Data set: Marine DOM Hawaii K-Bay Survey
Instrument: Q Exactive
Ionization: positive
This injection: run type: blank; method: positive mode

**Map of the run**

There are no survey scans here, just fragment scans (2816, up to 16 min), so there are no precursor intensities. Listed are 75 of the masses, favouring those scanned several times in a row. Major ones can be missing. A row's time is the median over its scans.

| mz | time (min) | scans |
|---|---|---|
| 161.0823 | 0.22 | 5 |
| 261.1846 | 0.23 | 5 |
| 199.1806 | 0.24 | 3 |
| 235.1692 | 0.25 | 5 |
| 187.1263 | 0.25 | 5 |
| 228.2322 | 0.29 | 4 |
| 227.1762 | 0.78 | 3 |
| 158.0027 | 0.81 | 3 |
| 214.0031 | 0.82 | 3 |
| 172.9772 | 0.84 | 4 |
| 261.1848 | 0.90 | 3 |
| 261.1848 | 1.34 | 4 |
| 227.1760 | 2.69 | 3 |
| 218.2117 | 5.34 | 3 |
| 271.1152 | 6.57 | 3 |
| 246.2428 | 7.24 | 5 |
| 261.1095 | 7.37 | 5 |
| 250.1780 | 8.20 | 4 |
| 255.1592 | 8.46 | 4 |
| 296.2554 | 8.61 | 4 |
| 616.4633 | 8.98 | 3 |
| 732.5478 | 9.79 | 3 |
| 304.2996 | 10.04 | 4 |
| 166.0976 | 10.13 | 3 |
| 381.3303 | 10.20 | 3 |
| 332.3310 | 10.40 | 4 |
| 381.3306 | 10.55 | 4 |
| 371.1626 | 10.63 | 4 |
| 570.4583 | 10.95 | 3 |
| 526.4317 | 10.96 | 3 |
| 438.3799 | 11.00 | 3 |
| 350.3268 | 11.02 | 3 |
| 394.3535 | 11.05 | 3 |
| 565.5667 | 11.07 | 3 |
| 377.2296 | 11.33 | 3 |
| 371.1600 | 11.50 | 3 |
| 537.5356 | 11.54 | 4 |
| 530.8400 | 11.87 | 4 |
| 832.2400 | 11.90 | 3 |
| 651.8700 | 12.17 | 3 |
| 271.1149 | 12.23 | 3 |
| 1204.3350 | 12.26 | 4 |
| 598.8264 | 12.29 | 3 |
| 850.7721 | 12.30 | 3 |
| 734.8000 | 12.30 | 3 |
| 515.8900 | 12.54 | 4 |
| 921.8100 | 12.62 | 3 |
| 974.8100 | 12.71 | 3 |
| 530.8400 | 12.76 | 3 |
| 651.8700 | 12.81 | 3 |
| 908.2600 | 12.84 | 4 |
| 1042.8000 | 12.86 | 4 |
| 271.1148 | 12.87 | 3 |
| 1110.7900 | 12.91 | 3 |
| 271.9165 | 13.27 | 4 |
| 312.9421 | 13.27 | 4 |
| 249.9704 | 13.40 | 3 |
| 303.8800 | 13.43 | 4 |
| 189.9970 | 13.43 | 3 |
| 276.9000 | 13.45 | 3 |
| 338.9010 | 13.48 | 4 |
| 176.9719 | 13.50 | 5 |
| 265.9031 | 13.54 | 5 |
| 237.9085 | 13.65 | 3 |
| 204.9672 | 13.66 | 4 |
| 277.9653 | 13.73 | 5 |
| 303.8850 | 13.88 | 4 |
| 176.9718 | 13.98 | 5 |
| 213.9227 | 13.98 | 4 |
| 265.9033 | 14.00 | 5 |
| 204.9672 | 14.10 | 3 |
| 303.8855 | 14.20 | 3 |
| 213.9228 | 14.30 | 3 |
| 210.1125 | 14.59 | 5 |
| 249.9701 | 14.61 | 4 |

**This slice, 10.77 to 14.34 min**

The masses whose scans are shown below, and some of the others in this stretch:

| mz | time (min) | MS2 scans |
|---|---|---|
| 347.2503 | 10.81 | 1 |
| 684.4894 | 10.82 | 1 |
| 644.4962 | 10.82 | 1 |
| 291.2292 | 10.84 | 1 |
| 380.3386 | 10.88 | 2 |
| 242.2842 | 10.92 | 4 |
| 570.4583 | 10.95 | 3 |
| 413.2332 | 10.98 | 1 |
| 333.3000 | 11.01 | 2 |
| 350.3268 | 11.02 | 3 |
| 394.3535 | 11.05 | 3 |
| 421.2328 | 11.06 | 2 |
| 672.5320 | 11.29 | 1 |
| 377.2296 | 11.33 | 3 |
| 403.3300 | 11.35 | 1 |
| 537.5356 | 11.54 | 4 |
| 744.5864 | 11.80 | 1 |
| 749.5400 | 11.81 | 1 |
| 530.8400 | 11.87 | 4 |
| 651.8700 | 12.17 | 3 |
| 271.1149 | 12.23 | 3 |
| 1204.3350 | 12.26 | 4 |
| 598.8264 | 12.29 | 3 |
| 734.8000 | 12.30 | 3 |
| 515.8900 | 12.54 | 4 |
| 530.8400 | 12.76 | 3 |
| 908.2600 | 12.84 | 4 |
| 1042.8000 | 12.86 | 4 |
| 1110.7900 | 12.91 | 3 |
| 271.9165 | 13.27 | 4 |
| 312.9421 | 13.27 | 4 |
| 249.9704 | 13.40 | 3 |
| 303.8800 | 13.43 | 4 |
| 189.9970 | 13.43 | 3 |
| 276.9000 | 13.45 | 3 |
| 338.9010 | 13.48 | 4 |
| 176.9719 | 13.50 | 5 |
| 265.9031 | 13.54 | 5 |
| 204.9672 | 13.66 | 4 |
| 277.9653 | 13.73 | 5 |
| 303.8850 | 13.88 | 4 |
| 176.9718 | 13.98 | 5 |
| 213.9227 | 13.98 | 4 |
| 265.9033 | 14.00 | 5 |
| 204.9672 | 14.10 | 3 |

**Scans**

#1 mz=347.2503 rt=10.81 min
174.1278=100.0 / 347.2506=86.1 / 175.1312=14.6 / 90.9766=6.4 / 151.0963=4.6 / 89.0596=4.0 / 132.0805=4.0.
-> Best ion formula, uncertain: C24H31N2+. The call may need more than this one scan. (p = 0.62).
Peak assignments: 347.2506: precursor; 174.1278: C12H16N+

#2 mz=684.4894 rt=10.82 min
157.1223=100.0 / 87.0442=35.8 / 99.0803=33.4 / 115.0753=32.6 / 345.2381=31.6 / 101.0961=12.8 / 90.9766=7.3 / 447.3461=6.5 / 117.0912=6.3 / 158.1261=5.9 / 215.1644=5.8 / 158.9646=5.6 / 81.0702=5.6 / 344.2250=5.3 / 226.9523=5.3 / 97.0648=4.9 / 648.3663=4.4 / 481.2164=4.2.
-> Formula: undetermined. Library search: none.

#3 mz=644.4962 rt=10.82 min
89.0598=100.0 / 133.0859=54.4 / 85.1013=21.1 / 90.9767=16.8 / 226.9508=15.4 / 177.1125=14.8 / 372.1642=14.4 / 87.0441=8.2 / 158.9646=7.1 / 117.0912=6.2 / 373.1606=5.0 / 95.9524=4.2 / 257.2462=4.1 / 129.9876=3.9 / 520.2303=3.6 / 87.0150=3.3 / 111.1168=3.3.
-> Tentatively CCCCCCCCCCCCOCCOCCOCCOCCOCCOCCOCCOCCOCCOCCO or a related isomer (C32H66O11, [M+NH4]+). (p = 0.64). Class: Organooxygen compounds.
Peak assignments: 257.2462: C16H33O2+; 177.1125: C8H17O4+; 133.0859: C6H13O3+; 117.0912: C6H13O2+; 89.0598: C4H9O2+; 87.0441: C4H7O2+; 85.1013: C6H13+

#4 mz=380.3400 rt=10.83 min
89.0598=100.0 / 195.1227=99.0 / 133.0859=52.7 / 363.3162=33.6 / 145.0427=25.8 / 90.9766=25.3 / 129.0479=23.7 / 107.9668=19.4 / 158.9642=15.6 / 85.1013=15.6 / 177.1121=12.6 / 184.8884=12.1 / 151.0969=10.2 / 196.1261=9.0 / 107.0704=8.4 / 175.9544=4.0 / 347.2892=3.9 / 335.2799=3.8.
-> [M+NH4]+ of C20H42O5; probably 3,6,9,12-Tetraoxatetracosan-1-ol, CCCCCCCCCCCCOCCOCCOCCOCCO or a near isomer. (p = 0.80). Class: Organooxygen compounds.
Peak assignments: 195.1227: C8H19O5+; 151.0969: C6H15O4+; 107.0704: C4H11O3+; 85.1013: C6H13+

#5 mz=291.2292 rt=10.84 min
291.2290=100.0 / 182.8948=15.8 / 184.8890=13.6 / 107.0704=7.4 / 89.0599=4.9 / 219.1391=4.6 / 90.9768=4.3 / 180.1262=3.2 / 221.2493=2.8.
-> Composition C17H32NaO2+; not identified further. This ion alone may not settle the call.

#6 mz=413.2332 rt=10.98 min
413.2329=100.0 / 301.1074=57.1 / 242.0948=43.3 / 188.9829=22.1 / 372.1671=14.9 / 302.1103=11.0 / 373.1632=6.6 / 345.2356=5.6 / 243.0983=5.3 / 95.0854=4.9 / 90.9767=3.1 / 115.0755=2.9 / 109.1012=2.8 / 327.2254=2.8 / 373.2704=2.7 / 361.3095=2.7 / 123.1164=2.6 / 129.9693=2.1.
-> Best ion formula, uncertain: C20H38NaO5S+. (p = 0.73).
Peak assignments: 413.2329: precursor; 301.1074: C12H22NaO5S+; 188.9829: C4H6NaO5S+; 123.1164: C9H15+; 115.0755: C6H11O2+; 109.1012: C8H13+; 95.0854: C7H11+
Possible structures for C20H38O5S [M+Na]+ (probability): CCCCC(CC)COC(=O)CS(=O)CC(=O)OCC(CC)CCCC (in silico), p=0.11; other, p=0.89

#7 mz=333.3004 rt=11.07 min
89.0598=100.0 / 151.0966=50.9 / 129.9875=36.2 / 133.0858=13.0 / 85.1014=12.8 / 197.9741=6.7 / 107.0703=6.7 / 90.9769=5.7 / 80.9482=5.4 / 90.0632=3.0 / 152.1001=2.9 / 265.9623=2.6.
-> Tentatively 2-[2-(2-tridecoxyethoxy)ethoxy]ethanol, CCCCCCCCCCCCCOCCOCCOCCO or a related isomer (C19H40O4, [M+H]+). (p = 0.66). Class: Organooxygen compounds.
Peak assignments: 151.0966: C6H15O4+; 107.0703: C4H11O3+; 85.1014: C6H13+

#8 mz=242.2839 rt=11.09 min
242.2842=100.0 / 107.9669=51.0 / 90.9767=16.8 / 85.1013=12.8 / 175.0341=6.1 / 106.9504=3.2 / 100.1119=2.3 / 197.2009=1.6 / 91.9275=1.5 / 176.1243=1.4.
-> Composition C16H36N+; not identified further. A better scan would help confirm this.

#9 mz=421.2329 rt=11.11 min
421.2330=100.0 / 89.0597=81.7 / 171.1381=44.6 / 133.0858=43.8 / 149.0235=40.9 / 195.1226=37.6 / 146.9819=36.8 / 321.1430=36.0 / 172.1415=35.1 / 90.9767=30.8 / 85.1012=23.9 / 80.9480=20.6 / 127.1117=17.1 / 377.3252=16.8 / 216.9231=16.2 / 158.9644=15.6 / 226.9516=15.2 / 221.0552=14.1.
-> Tentatively Tri(butoxyethyl)phosphate, CCCCOCCOP(=O)(OCCOCCCC)OCCOCCCC (C18H39O7P, [M+Na]+). A better scan would help confirm this. (p = 0.54).
Peak assignments: 421.2330: precursor; 321.1430: C12H27NaO6P+; 221.0552: C6H15NaO5P+; 171.1381: C10H19O2+; 146.9819: C2H5NaO4P+; 133.0858: C6H13O3+; 127.1117: C8H15O+; 89.0597: C4H9O2+; 85.1012: C6H13+
Possible structures for C18H39O7P [M+Na]+ (probability): Tri(butoxyethyl)phosphate, CCCCOCCOP(=O)(OCCOCCCC)OCCOCCCC, p=0.54; other, p=0.46

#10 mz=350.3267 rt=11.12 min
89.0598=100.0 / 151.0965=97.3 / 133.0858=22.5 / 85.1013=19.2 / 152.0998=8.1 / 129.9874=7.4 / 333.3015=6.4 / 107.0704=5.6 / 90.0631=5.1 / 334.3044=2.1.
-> Elutes with scan 7, and together they fit one molecule, C19H40O4, as [M+H]+ there and [M+NH4]+ here. Tentatively 2-[2-(2-tridecoxyethoxy)ethoxy]ethanol, CCCCCCCCCCCCCOCCOCCOCCO or a related isomer (C19H40O4, [M+NH4]+). (p = 0.56). Class: Organooxygen compounds.
Peak assignments: 333.3015: C19H41O4+; 151.0965: C6H15O4+; 107.0704: C4H11O3+; 85.1013: C6H13+

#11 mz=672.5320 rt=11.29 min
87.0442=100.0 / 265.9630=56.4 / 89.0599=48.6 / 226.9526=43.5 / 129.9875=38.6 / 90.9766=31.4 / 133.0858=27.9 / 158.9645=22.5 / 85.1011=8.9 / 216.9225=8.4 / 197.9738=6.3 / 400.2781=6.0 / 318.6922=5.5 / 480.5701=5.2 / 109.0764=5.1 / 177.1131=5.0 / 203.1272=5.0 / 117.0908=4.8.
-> Formula: undetermined. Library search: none.

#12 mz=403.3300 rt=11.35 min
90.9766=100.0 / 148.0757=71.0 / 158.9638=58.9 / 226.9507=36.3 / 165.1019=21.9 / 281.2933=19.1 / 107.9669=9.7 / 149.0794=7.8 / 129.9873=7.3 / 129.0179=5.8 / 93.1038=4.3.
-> Best ion formula, uncertain: C25H43N2O2+. A better scan would help confirm this. Some main peaks are unassigned, so the spectrum may be mixed.

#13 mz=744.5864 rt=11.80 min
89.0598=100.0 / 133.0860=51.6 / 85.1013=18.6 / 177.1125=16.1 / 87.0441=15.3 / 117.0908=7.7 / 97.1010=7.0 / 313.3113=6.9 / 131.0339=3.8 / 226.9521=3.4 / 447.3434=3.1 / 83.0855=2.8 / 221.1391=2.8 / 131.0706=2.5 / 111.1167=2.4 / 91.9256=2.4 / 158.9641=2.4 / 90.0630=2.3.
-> Tentatively CCCCCCCCCCCCCCCCOCCOCCOCCOCCOCCOCCOCCOCCOCCOCCOCCO or a related isomer (C38H78O12, [M+NH4]+). (p = 0.63). Class: Organooxygen compounds.
Peak assignments: 313.3113: C20H41O2+; 177.1125: C8H17O4+; 133.0860: C6H13O3+; 117.0908: C6H13O2+; 97.1010: C7H13+; 89.0598: C4H9O2+; 87.0441: C4H7O2+; 85.1013: C6H13+

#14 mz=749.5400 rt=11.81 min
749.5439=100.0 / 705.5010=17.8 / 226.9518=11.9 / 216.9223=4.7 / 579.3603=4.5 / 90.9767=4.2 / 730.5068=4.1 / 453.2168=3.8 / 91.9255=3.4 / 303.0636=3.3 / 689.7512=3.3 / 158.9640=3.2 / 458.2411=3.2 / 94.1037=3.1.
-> Appears at about the same time as scan 13, and together they fit one molecule, C38H78O12, as [M+NH4]+ there and [M+Na]+ here. So this ion is probably C38H78NaO12+.

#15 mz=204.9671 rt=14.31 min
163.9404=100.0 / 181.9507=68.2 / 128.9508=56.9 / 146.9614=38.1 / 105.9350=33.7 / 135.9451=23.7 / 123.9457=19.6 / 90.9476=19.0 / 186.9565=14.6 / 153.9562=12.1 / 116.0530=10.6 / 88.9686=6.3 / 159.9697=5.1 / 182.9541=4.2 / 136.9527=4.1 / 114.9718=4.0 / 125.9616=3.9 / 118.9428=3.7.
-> Likely inorganic or metal-containing ion. (p = 0.80)

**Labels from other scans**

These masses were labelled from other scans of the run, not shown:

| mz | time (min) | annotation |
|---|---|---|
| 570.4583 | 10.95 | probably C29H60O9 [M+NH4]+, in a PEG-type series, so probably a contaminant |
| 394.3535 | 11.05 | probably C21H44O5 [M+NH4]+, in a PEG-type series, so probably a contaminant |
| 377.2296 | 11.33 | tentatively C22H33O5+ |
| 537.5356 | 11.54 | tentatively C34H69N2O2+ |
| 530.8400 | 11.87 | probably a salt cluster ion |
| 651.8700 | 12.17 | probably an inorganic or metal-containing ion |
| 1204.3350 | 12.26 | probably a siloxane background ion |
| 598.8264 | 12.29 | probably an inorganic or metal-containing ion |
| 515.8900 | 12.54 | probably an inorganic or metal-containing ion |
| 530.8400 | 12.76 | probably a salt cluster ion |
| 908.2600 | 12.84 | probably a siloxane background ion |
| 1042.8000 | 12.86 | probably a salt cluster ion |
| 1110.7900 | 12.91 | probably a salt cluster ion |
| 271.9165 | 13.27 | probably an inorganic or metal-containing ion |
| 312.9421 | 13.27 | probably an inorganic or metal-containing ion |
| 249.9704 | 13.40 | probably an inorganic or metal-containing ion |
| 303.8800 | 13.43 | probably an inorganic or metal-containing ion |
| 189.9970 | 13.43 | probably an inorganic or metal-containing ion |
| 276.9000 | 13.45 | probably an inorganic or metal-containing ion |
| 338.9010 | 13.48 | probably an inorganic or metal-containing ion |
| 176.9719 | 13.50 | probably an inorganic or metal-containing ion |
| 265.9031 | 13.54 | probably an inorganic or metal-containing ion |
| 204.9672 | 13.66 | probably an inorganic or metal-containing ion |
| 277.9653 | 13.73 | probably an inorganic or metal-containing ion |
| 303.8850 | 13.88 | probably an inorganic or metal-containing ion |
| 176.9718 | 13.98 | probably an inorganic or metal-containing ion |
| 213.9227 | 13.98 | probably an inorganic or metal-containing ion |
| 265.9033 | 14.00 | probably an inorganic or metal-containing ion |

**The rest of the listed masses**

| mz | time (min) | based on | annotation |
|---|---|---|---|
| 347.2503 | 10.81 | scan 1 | tentatively C24H31N2+ |
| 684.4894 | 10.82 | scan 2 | no label |
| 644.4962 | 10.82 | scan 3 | tentatively CCCCCCCCCCCCOCCOCCOCCOCCOCCOCCOCCOCCOCCOCCO or an isomer, C32H66O11 [M+NH4]+, usually a lab contaminant |
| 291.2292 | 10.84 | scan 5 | probably C17H32NaO2+ |
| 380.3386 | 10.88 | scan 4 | likely 3,6,9,12-Tetraoxatetracosan-1-ol or an isomer, C20H42O5 [M+NH4]+, usually a lab contaminant |
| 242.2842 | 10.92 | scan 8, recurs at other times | probably C16H36N+ (perhaps background, or a peak's tail) |
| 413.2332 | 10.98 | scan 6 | tentatively C20H38NaO5S+ |
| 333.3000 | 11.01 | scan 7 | tentatively 2-[2-(2-tridecoxyethoxy)ethoxy]ethanol or an isomer, C19H40O4 [M+H]+, usually a lab contaminant |
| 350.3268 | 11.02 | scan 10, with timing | probably [M+NH4]+ of the molecule that gives 333.3000 (tentatively 2-[2-(2-tridecoxyethoxy)ethoxy]ethanol or an isomer), usually a lab contaminant |
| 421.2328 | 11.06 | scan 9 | tentatively Tri(butoxyethyl)phosphate, C18H39O7P [M+Na]+, usually a lab contaminant |
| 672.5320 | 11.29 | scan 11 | no label |
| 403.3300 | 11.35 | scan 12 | tentatively C25H43N2O2+ (the spectrum may be mixed) |
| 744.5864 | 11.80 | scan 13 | tentatively CCCCCCCCCCCCCCCCOCCOCCOCCOCCOCCOCCOCCOCCOCCOCCOCCO or an isomer, C38H78O12 [M+NH4]+, usually a lab contaminant |
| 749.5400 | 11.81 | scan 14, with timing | probably [M+Na]+ of the molecule that gives 744.5864 (C38H78O12), usually a lab contaminant |
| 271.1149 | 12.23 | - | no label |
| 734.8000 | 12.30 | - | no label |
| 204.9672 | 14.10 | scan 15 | probably an inorganic or metal-containing ion |

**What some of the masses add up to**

- At 11.01 min, 2 masses probably come from one molecule, tentatively 2-[2-(2-tridecoxyethoxy)ethoxy]ethanol or an isomer (C19H40O4), usually a lab contaminant: 333.3000 [M+H]+ and 350.3268 [M+NH4]+.
- At 11.80 min, 2 masses probably come from one molecule, tentatively CCCCCCCCCCCCCCCCOCCOCCOCCOCCOCCOCCOCCOCCOCCOCCOCCO or an isomer (C38H78O12), usually a lab contaminant: 744.5864 [M+NH4]+ and 749.5400 [M+Na]+.